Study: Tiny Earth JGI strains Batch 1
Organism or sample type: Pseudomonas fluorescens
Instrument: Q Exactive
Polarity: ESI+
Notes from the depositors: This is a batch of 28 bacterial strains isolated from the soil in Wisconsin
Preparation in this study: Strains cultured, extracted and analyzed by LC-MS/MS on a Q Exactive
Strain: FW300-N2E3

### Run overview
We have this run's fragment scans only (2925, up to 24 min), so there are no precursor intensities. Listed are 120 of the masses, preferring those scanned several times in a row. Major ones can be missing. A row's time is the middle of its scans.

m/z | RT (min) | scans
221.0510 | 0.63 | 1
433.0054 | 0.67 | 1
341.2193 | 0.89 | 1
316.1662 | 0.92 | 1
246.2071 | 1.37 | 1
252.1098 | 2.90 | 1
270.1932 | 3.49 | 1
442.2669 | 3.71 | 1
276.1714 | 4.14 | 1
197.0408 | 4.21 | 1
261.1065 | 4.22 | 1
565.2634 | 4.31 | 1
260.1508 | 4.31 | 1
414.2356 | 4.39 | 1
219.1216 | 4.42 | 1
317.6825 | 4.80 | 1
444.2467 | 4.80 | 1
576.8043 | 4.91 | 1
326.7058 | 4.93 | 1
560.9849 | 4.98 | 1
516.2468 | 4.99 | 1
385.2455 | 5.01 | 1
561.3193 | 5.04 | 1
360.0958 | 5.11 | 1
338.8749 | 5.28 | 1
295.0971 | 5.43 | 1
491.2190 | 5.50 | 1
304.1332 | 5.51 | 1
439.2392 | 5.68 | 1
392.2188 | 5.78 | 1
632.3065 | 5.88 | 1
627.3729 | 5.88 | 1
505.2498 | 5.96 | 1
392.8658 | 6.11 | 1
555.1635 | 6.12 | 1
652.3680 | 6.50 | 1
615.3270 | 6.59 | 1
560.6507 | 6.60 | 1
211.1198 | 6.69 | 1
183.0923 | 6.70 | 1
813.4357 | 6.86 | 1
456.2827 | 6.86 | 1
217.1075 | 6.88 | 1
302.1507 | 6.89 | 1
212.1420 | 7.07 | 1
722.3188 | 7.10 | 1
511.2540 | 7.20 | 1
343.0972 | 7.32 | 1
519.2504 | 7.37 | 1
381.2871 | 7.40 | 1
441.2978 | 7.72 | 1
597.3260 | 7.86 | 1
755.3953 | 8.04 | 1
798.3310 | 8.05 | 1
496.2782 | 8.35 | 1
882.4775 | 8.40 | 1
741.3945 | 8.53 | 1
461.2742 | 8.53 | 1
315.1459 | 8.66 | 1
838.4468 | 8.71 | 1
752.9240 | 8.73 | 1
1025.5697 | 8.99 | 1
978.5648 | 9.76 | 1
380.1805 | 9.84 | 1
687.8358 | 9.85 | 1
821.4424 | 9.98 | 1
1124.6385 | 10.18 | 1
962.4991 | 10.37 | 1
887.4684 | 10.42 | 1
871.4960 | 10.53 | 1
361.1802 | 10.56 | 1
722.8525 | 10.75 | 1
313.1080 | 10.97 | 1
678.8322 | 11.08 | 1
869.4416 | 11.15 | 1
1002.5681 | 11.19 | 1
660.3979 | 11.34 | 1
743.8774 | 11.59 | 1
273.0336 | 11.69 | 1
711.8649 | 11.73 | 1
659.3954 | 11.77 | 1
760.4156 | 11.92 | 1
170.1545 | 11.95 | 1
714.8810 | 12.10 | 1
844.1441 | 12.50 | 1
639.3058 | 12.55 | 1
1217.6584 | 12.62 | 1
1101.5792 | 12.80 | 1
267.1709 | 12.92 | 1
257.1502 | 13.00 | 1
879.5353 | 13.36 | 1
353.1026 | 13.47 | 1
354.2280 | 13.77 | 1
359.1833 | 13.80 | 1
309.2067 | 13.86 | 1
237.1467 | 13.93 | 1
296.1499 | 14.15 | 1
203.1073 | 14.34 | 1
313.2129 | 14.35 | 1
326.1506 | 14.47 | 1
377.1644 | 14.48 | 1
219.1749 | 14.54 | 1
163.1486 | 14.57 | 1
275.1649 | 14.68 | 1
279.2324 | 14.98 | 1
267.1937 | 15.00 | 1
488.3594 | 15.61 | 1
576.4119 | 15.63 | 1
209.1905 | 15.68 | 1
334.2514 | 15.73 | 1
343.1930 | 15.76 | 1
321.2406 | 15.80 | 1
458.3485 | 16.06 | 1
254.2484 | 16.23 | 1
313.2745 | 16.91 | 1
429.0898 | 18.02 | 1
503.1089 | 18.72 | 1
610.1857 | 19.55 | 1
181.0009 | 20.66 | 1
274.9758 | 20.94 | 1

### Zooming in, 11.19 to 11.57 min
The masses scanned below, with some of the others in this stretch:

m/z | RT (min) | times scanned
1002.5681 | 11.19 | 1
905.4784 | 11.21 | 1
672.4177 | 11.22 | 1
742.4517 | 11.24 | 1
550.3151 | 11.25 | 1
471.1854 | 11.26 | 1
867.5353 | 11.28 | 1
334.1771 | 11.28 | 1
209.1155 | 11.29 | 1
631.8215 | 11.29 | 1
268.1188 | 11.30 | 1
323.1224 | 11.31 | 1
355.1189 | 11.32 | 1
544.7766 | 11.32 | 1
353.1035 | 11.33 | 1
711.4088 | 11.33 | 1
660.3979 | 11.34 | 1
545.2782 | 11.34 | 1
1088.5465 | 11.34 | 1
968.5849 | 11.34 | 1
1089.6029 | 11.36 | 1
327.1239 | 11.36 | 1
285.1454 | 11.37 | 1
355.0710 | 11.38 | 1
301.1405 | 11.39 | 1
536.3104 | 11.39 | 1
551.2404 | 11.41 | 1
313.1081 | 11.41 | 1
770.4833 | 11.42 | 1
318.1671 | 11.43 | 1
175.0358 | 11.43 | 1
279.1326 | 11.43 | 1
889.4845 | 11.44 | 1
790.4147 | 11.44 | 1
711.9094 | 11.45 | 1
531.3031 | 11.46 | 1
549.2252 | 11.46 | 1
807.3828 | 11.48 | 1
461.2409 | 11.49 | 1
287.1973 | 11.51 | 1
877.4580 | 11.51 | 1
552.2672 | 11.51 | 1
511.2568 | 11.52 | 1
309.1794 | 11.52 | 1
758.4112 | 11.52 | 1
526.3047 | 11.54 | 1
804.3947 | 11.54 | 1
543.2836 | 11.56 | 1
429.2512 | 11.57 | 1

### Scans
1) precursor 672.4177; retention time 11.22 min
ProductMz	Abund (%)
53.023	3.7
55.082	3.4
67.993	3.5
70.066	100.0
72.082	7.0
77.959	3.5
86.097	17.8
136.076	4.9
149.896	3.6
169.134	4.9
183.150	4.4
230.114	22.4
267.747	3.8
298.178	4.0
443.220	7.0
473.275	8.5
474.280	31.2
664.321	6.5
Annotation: [M+H]+ of C35H54N6O7; a weak lead is CC(C)CC(NC(=O)C(Cc1ccccc1)NC(=O)C1CCCN1C(=O)C1CCCN1C(=O)C(NC(=O)C(N)C(C)C)C(C)C)C(=O)O or something close to it. Likely class: Polypeptides. What was isolated is the M+1 isotope of that ion.

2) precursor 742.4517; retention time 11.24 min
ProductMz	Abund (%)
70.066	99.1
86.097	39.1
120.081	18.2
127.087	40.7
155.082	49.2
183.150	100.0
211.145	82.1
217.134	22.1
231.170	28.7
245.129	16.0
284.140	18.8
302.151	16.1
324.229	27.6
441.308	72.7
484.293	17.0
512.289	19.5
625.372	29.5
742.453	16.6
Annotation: Likely formula C38H59N7O8 ([M+H]+, ion C38H60N7O8+). Likely class: Polypeptides.
Fragment ions:
  70.066 = C4H8N+
  86.097 = C5H12N+
  120.081 = C8H10N+
  127.087 = C6H11N2O+
  155.082 = C7H11N2O2+
  183.150 = C10H19N2O+
  211.145 = C11H19N2O2+
  217.134 = C13H17N2O+
  231.170 = C11H23N2O3+
  245.129 = C14H17N2O2+
  284.140 = C16H18N3O2+
  302.151 = C16H20N3O3+
  324.229 = C17H30N3O3+
  441.308 = C22H41N4O5+
  512.289 = C27H38N5O5+
  625.372 = C33H49N6O6+
  742.453 = C38H60N7O8+ (precursor)
Ranked candidates for C38H59N7O8 [M+H]+:
  CCC(C)C(NC(=O)C(NC(=O)C1CCCN1C(=O)C(Cc1ccccc1)NC(=O)C1CCCN1C(=O)CN)C(C)CC)C(=O)NC(C(=O)O)C(C)C (48%)
  CCC(C)C(NC(=O)C1CCCN1C(=O)C(Cc1ccccc1)NC(=O)C1CCCN1C(=O)CN)C(=O)NC(CC(C)C)C(=O)NC(C(=O)O)C(C)C (12%)
  other (40%)

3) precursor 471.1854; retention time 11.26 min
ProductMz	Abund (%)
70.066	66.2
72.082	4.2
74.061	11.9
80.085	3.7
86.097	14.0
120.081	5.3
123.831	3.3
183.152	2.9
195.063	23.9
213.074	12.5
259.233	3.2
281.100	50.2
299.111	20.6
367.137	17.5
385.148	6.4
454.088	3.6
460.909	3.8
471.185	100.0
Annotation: Fragments with one fitting formula: 120.081 C8H10N+, 86.097 C5H12N+. Often a marker: 86.097 (leucine or isoleucine immonium); isomers are possible.

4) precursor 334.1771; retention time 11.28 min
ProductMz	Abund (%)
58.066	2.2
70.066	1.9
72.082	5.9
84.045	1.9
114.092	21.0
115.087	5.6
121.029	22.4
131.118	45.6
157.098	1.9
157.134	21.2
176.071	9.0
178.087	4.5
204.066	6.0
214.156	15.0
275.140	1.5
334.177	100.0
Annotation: Likely formula C17H23N3O4 ([M+H]+, ion C17H24N3O4+).
Fragment ions:
  58.066 = C3H8N+
  70.066 = C4H8N+
  72.082 = C4H10N+
  84.045 = C4H6NO+
  114.092 = C6H12NO+
  115.087 = C5H11N2O+
  121.029 = C7H5O2+
  131.118 = C6H15N2O+
  157.098 = C7H13N2O2+
  157.134 = C8H17N2O+
  176.071 = C10H10NO2+
  178.087 = C10H12NO2+
  204.066 = C11H10NO3+
  214.156 = C10H20N3O2+
  334.177 = C17H24N3O4+ (precursor)
Ranked candidates for C17H23N3O4 [M+H]+:
  CC(=O)NCCCCNC(=O)C1N=C(c2ccccc2O)OC1C (in silico) (18%)
  other (82%)

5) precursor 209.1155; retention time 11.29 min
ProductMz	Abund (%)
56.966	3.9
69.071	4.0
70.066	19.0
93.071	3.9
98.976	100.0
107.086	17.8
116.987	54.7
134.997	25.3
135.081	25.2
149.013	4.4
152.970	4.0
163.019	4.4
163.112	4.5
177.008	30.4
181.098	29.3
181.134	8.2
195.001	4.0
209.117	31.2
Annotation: Fragments with one fitting formula: 135.081 C9H11O+.

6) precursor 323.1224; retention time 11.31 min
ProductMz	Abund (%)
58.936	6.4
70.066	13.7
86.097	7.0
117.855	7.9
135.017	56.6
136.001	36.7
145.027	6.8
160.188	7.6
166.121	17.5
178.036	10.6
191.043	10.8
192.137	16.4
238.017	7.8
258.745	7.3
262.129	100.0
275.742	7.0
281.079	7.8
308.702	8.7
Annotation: Ion formula probably C13H20N2NaO6+. This ion alone may not settle the call.
Fragment ions:
  70.066 = C4H8N+
  86.097 = C5H12N+
  135.017 = C4H4N2NaO2+
  136.001 = C4H3NNaO3+
  145.027 = C7H6NaO2+
  166.121 = C8H17NNaO+
  178.036 = C5H8NO6+
  191.043 = C7H8N2NaO3+
  192.137 = C10H19NNaO+

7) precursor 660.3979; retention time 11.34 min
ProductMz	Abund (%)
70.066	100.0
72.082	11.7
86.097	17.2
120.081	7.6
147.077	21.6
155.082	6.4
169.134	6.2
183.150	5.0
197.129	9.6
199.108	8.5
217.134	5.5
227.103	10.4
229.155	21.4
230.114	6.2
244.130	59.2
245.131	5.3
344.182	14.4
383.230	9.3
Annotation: Fragments with one fitting formula: 169.134 C9H17N2O+, 155.082 C7H11N2O2+, 147.077 C5H11N2O3+, 120.081 C8H10N+, 86.097 C5H12N+. Often a marker: 86.097 (leucine or isoleucine immonium); isomers are possible.

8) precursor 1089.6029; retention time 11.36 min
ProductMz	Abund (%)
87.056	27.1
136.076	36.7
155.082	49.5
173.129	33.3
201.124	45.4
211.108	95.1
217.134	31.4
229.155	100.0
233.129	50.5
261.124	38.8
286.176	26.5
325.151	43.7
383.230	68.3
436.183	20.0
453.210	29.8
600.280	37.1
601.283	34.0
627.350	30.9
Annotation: Likely formula C55H80N10O13 ([M+H]+, ion C55H81N10O13+).
Fragment ions:
  87.056 = C3H7N2O+
  136.076 = C8H10NO+
  155.082 = C7H11N2O2+
  173.129 = C8H17N2O2+
  201.124 = C9H17N2O3+
  211.108 = C10H15N2O3+
  217.134 = C13H17N2O+
  229.155 = C11H21N2O3+
  233.129 = C13H17N2O2+
  261.124 = C14H17N2O3+

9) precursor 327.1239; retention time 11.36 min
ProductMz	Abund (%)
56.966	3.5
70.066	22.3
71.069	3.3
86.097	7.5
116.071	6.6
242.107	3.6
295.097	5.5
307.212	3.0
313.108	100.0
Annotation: Fragments with one fitting formula: 116.071 C5H10NO2+, 86.097 C5H12N+.

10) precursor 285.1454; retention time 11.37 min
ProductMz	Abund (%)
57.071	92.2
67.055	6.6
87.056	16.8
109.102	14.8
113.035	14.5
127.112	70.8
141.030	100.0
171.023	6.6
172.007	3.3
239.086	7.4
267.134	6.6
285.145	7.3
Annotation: Ion formula C13H21N2O5+; adduct and structure open.
Fragment ions:
  57.071 = C4H9+
  67.055 = C5H7+
  87.056 = C3H7N2O+
  109.102 = C8H13+
  113.035 = C4H5N2O2+
  127.112 = C8H15O+
  141.030 = C5H5N2O3+
  267.134 = C13H19N2O4+ (H2O lost)
  285.145 = C13H21N2O5+ (precursor)

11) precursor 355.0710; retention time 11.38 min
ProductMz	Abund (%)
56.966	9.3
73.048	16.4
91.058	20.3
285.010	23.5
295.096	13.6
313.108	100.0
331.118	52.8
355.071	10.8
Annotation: Likely siloxane background ion. This scan alone may not settle the call.

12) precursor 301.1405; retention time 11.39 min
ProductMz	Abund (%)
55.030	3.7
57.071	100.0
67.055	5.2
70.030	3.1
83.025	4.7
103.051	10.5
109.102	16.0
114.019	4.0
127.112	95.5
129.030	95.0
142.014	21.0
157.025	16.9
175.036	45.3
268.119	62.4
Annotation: Ion formula probably C13H21N2O6+.
Fragment ions:
  57.071 = C4H9+
  67.055 = C5H7+
  83.025 = C3H3N2O+
  103.051 = C3H7N2O2+
  109.102 = C8H13+
  127.112 = C8H15O+
  129.030 = C4H5N2O3+
  142.014 = C5H4NO4+
  157.025 = C5H5N2O4+
  175.036 = C5H7N2O5+

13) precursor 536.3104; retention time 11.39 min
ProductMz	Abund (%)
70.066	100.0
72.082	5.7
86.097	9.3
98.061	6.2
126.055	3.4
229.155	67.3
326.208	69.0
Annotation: Likely formula C26H41N5O7 ([M+H]+, ion C26H42N5O7+). Likely class: Polypeptides.
Fragment ions:
  70.066 = C4H8N+
  72.082 = C4H10N+
  86.097 = C5H12N+
  98.061 = C5H8NO+
  229.155 = C11H21N2O3+
  326.208 = C16H28N3O4+
Ranked candidates for C26H41N5O7 [M+H]+:
  CC(C)CC(NC(=O)C1CCCN1C(=O)C1CCCN1C(=O)C(NC(=O)C1CCC(=O)N1)C(C)C)C(=O)O (in silico) (8%)
  CCC(C)C(NC(=O)C1CCCN1C(=O)C1CCCN1C(=O)C(NC(=O)C1CCC(=O)N1)C(C)C)C(=O)O (in silico) (5%)
  other (87%)

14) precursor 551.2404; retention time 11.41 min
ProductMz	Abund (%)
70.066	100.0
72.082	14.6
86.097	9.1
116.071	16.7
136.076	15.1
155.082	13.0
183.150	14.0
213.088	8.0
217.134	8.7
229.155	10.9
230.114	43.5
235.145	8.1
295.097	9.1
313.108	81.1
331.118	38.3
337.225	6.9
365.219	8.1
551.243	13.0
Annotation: Fragments with one fitting formula: 155.082 C7H11N2O2+, 136.076 C8H10NO+, 116.071 C5H10NO2+, 86.097 C5H12N+. Often a marker: 136.076 (tyrosine immonium); isomers are possible.

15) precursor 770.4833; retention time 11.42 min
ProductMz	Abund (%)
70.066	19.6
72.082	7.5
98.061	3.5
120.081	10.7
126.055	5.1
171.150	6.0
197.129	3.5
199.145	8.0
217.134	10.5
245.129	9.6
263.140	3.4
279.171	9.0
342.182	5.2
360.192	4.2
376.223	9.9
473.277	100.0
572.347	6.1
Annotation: Likely formula C40H63N7O8 ([M+H]+, ion C40H64N7O8+).
Fragment ions:
  70.066 = C4H8N+
  72.082 = C4H10N+
  120.081 = C8H10N+
  126.055 = C6H8NO2+
  171.150 = C9H19N2O+
  199.145 = C10H19N2O2+
  217.134 = C13H17N2O+
  245.129 = C14H17N2O2+
  279.171 = C15H23N2O3+
  342.182 = C19H24N3O3+
  473.277 = C25H37N4O5+
  572.347 = C30H46N5O6+
Ranked candidates for C40H63N7O8 [M+H]+:
  CC(C)CC(NC(=O)C(Cc1ccccc1)NC(=O)C1CCCN1C(=O)C1CCCN1C(=O)C(NC(=O)C(NC(=O)C(N)C(C)C)C(C)C)C(C)C)C(=O)O (in silico) (14%)
  other (86%)

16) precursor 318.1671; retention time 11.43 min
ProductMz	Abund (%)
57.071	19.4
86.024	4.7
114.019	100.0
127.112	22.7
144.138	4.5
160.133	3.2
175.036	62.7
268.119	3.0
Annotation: Ion formula probably C13H24N3O6+. This ion alone may not settle the call.
Fragment ions:
  57.071 = C4H9+
  86.024 = C3H4NO2+
  114.019 = C4H4NO3+
  127.112 = C8H15O+
  144.138 = C8H18NO+
  175.036 = C5H7N2O5+

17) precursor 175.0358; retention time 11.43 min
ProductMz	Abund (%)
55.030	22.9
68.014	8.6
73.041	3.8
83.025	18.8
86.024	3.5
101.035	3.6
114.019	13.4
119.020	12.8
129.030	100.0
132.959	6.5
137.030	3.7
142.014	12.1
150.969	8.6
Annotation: Candidate ion formulas, none certain: C5H7N2O5+, score 0.71. If right, neutral C5H6N2O5, [M+H]+. If C5H7N2O5+: assigned ions: 129.030 C4H5N2O3+, 114.019 C4H4NO3+, 83.025 C3H3N2O+, 68.014 C3H2NO+, 55.030 C2H3N2+. Mass differences fit CH2O2 to 129.030.

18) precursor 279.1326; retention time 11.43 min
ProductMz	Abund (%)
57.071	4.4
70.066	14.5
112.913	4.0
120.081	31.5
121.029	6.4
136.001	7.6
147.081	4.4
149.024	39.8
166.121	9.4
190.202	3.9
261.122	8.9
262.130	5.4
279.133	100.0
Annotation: Mass differences fit H2O to 261.122. Fragments with one fitting formula: 149.024 C8H5O3+, 120.081 C8H10N+. Often a marker: 149.024 (phthalate), 120.081 (phenylalanine immonium); isomers are possible.

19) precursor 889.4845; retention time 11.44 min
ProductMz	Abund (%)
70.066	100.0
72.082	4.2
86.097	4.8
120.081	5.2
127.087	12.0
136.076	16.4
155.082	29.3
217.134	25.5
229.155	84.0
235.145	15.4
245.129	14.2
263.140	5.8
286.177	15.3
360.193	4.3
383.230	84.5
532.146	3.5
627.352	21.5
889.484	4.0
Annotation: [M+H]+ of C46H64N8O10; a weak lead is CCC(C)C(NC(=O)C1CCCN1C(=O)CNC(=O)C1CCCN1C(=O)C(Cc1ccccc1)NC(=O)C1CCCN1C(=O)C(Cc1ccc(O)cc1)NC(=O)C(N)C(C)C)C(=O)O or something close to it. Likely class: Carboxylic acids and derivatives.
Fragment ions:
  70.066 = C4H8N+
  72.082 = C4H10N+
  86.097 = C5H12N+
  120.081 = C8H10N+
  127.087 = C6H11N2O+
  136.076 = C8H10NO+
  155.082 = C7H11N2O2+
  217.134 = C13H17N2O+
  229.155 = C11H21N2O3+
  235.145 = C13H19N2O2+
  245.129 = C14H17N2O2+
  263.140 = C14H19N2O3+
  286.177 = C13H24N3O4+
  360.193 = C19H26N3O4+
  627.352 = C32H47N6O7+
  889.484 = C46H65N8O10+ (precursor)
Ranked candidates for C46H64N8O10 [M+H]+:
  CCC(C)C(NC(=O)C1CCCN1C(=O)CNC(=O)C1CCCN1C(=O)C(Cc1ccccc1)NC(=O)C1CCCN1C(=O)C(Cc1ccc(O)cc1)NC(=O)C(N)C(C)C)C(=O)O (23%)
  CCC(C)C(NC(=O)C1CCCN1C(=O)CNC(=O)C1CCCN1C(=O)C(Cc1ccccc1)NC(=O)C1CCCN1C(=O)C(NC(=O)C(N)Cc1ccc(O)cc1)C(C)C)C(=O)O (in silico) (3%)
  other (74%)

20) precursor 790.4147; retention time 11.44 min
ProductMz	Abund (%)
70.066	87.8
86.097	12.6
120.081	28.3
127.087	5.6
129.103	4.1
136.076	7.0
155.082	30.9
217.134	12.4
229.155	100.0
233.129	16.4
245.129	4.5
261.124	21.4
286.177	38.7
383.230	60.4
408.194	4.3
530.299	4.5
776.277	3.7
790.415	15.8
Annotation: [M+H]+ of C41H55N7O9; a weak lead is CCC(C)C(NC(=O)C1CCCN1C(=O)CNC(=O)C1CCCN1C(=O)C(Cc1ccccc1)NC(=O)C1CCCN1C(=O)C(N)Cc1ccc(O)cc1)C(=O)O or something close to it.
Fragment ions:
  70.066 = C4H8N+
  86.097 = C5H12N+
  120.081 = C8H10N+
  127.087 = C6H11N2O+
  129.103 = C6H13N2O+
  136.076 = C8H10NO+
  155.082 = C7H11N2O2+
  217.134 = C13H17N2O+
  229.155 = C11H21N2O3+
  233.129 = C13H17N2O2+
  245.129 = C14H17N2O2+
  261.124 = C14H17N2O3+
  286.177 = C13H24N3O4+
  530.299 = C27H40N5O6+
  790.415 = C41H56N7O9+ (precursor)

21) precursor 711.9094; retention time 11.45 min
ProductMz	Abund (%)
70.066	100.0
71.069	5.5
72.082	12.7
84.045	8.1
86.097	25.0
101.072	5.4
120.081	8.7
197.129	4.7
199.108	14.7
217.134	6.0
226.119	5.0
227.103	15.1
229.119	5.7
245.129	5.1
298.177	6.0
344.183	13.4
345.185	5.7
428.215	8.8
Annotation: Fragments with one fitting formula: 120.081 C8H10N+, 101.072 C4H9N2O+, 86.097 C5H12N+, 84.045 C4H6NO+. Often a marker: 86.097 (leucine or isoleucine immonium); isomers are possible.

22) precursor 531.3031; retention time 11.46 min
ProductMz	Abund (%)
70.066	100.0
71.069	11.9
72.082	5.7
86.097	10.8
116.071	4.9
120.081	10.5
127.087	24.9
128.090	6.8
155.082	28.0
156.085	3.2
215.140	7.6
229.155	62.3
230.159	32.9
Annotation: Ion formula probably C27H40N5O6+. What was isolated is the M+1 isotope of that ion.

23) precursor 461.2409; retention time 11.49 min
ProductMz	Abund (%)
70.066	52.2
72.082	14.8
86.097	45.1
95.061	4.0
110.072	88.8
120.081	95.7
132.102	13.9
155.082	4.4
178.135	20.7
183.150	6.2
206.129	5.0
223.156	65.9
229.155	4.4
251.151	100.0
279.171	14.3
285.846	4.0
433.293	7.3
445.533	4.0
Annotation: Likely formula C23H32N4O6 ([M+H]+, ion C23H33N4O6+).
Fragment ions:
  70.066 = C4H8N+
  72.082 = C4H10N+
  86.097 = C5H12N+
  95.061 = C5H7N2+
  110.072 = C5H8N3+
  120.081 = C8H10N+
  132.102 = C6H14NO2+
  155.082 = C7H11N2O2+
  178.135 = C10H16N3+
  183.150 = C10H19N2O+
  206.129 = C11H16N3O+
  229.155 = C11H21N2O3+
  279.171 = C15H23N2O3+
Ranked candidates for C23H32N4O6 [M+H]+:
  CC(C)CC(NC(=O)C(Cc1ccccc1)NC(=O)C(C)NC(=O)C1CCC(=O)N1)C(=O)O (in silico) (10%)
  CCC(C)C(NC(=O)C(Cc1ccccc1)NC(=O)C(C)NC(=O)C1CCC(=O)N1)C(=O)O (in silico) (5%)
  other (85%)

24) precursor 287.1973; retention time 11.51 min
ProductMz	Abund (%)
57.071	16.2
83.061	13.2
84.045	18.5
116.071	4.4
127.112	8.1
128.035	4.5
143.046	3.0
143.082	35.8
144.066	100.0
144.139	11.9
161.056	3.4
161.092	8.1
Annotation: Level 3: related to the [M+H]+ ion of a known compound, CCCCCCCC(=O)NC(CCCN)C(=O)O, with +CO (+27.9949 Da). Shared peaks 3, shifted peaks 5. That gives C14H26N2O4 ([M+H]+). The link is tentative.
Fragment ions:
  116.071 = C5H10NO2+
  127.112 = C8H15O+
  143.082 = C6H11N2O2+
  144.066 = C6H10NO3+
  144.139 = C8H18NO+
  161.092 = C6H13N2O3+

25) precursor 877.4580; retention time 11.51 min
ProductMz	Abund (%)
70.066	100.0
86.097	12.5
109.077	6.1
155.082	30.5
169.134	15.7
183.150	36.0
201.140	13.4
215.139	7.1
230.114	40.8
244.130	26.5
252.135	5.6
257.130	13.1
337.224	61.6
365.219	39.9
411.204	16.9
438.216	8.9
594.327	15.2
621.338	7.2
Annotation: Likely formula C43H60N10O10 ([M+H]+, ion C43H61N10O10+).
Fragment ions:
  70.066 = C4H8N+
  86.097 = C5H12N+
  109.077 = C6H9N2+
  155.082 = C7H11N2O2+
  169.134 = C9H17N2O+
  183.150 = C10H19N2O+
  201.140 = C13H17N2+
  215.139 = C10H19N2O3+
  230.114 = C9H16N3O4+
  244.130 = C10H18N3O4+
  252.135 = C12H18N3O3+
  257.130 = C15H17N2O2+
  594.327 = C27H44N7O8+

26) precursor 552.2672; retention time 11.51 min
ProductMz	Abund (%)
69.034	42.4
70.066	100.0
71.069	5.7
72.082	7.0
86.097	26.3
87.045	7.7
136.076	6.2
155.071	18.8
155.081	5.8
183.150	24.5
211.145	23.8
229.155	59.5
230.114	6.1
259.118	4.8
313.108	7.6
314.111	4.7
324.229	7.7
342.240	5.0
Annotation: Fragments with one fitting formula: 155.071 C8H11O3+, 136.076 C8H10NO+, 87.045 C4H7O2+, 86.097 C5H12N+. Often a marker: 86.097 (leucine or isoleucine immonium); isomers are possible.

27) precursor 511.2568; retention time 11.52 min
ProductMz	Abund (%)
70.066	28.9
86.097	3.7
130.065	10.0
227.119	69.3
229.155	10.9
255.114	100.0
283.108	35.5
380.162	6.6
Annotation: Likely formula C27H34N4O6 ([M+H]+, ion C27H35N4O6+).
Fragment ions:
  70.066 = C4H8N+
  130.065 = C9H8N+
  227.119 = C14H15N2O+
  229.155 = C11H21N2O3+
  255.114 = C15H15N2O2+
  283.108 = C16H15N2O3+
  380.162 = C21H22N3O4+

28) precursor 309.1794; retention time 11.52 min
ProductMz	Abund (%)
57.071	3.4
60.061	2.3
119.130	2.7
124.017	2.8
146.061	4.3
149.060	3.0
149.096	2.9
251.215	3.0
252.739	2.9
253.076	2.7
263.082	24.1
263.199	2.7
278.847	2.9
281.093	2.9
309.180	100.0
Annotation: Elutes with scan 24, and together they fit one molecule, C14H26N2O4, as [M+H]+ there and [M+Na]+ here. That would make the ion C14H26N2NaO4+.

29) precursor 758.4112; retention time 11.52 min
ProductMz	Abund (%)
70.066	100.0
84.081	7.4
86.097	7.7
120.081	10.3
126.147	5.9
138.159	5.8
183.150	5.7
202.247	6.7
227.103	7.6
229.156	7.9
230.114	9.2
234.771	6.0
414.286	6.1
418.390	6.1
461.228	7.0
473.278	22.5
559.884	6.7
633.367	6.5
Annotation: Fragments with one fitting formula: 120.081 C8H10N+, 86.097 C5H12N+, 84.081 C5H10N+.

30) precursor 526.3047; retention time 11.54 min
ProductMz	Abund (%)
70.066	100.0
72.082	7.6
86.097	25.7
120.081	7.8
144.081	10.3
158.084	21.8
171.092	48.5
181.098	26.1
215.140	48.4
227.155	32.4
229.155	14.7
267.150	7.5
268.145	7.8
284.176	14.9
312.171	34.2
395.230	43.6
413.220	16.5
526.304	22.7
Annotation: Fragments with one fitting formula: 171.092 C11H11N2+, 144.081 C10H10N+, 120.081 C8H10N+, 86.097 C5H12N+. Often a marker: 86.097 (leucine or isoleucine immonium); isomers are possible.

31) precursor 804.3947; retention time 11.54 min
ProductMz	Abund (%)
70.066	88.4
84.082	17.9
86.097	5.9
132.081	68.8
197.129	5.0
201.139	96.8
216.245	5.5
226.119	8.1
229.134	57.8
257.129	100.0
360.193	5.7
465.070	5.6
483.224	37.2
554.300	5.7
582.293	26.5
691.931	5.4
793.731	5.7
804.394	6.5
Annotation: Ion formula probably C41H54N7O10+.
Fragment ions:
  70.066 = C4H8N+
  84.082 = C5H10N+
  86.097 = C5H12N+
  132.081 = C9H10N+
  197.129 = C10H17N2O2+
  201.139 = C13H17N2+
  216.245 = C12H30N3+
  226.119 = C10H16N3O3+
  229.134 = C14H17N2O+
  257.129 = C15H17N2O2+
  360.193 = C19H26N3O4+
  465.070 = C21H13N4O9+
  483.224 = C24H35O10+
  554.300 = C29H40N5O6+
  582.293 = C30H40N5O7+
  804.394 = C41H54N7O10+ (precursor)

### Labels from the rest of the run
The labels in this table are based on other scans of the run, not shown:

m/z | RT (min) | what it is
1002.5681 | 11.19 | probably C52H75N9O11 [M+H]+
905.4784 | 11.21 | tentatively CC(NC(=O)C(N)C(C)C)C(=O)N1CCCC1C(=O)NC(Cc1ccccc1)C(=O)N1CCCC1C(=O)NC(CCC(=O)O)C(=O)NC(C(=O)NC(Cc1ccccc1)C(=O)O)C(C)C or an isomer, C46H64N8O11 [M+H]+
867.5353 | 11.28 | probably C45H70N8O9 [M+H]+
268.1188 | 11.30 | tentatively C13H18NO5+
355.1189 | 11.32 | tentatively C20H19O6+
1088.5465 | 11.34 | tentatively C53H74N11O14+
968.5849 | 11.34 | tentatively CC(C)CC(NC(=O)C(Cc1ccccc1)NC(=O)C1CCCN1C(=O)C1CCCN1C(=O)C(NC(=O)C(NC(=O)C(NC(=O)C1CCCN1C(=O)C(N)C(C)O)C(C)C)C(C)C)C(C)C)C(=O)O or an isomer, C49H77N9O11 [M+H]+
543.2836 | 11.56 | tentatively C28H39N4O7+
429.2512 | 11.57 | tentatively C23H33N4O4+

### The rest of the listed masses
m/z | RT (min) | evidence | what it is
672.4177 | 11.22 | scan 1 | perhaps an isotope peak of C35H55N6O7+
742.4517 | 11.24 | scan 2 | probably C38H59N7O8 [M+H]+
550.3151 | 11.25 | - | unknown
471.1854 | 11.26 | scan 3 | unknown
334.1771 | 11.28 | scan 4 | probably C17H23N3O4 [M+H]+
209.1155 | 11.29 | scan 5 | unknown
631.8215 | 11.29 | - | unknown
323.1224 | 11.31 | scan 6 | tentatively C13H20N2NaO6+
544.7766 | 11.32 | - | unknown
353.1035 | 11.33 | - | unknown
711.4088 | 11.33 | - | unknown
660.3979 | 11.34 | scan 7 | unknown
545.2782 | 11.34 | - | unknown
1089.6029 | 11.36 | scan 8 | probably C55H80N10O13 [M+H]+
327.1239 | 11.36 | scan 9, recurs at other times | unknown (perhaps background, or a peak's tail)
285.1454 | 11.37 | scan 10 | C13H21N2O5+
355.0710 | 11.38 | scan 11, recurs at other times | probably a siloxane background ion (perhaps background, or a peak's tail)
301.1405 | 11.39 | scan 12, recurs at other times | tentatively C13H21N2O6+ (perhaps background, or a peak's tail)
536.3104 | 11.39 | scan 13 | probably C26H41N5O7 [M+H]+
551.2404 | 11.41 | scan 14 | unknown
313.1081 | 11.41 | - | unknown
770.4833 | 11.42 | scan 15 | probably C40H63N7O8 [M+H]+
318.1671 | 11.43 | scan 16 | tentatively C13H24N3O6+
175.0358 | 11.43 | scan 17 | unknown
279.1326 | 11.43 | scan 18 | unknown
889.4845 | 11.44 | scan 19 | tentatively CCC(C)C(NC(=O)C1CCCN1C(=O)CNC(=O)C1CCCN1C(=O)C(Cc1ccccc1)NC(=O)C1CCCN1C(=O)C(Cc1ccc(O)cc1)NC(=O)C(N)C(C)C)C(=O)O or an isomer, C46H64N8O10 [M+H]+
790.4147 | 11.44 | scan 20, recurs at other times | tentatively CCC(C)C(NC(=O)C1CCCN1C(=O)CNC(=O)C1CCCN1C(=O)C(Cc1ccccc1)NC(=O)C1CCCN1C(=O)C(N)Cc1ccc(O)cc1)C(=O)O or an isomer, C41H55N7O9 [M+H]+ (perhaps background, or a peak's tail)
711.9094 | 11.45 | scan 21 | unknown
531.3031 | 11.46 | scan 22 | perhaps an isotope peak of C27H40N5O6+
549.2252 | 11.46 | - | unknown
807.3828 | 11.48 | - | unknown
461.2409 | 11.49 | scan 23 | probably C23H32N4O6 [M+H]+
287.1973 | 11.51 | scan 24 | probably C14H26N2O4 [M+H]+
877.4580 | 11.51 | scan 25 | probably C43H60N10O10 [M+H]+
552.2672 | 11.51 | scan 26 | unknown
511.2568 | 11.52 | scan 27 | probably C27H34N4O6 [M+H]+
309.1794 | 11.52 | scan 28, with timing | probably [M+Na]+ of the molecule that gives 287.1973 (C14H26N2O4)
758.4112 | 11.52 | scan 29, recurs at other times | unknown (perhaps background, or a peak's tail)
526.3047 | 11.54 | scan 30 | unknown
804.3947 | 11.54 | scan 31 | tentatively C41H54N7O10+

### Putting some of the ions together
- At 11.51 min, 2 masses probably come from one molecule, C14H26N2O4: 287.1973 [M+H]+ and 309.1794 [M+Na]+.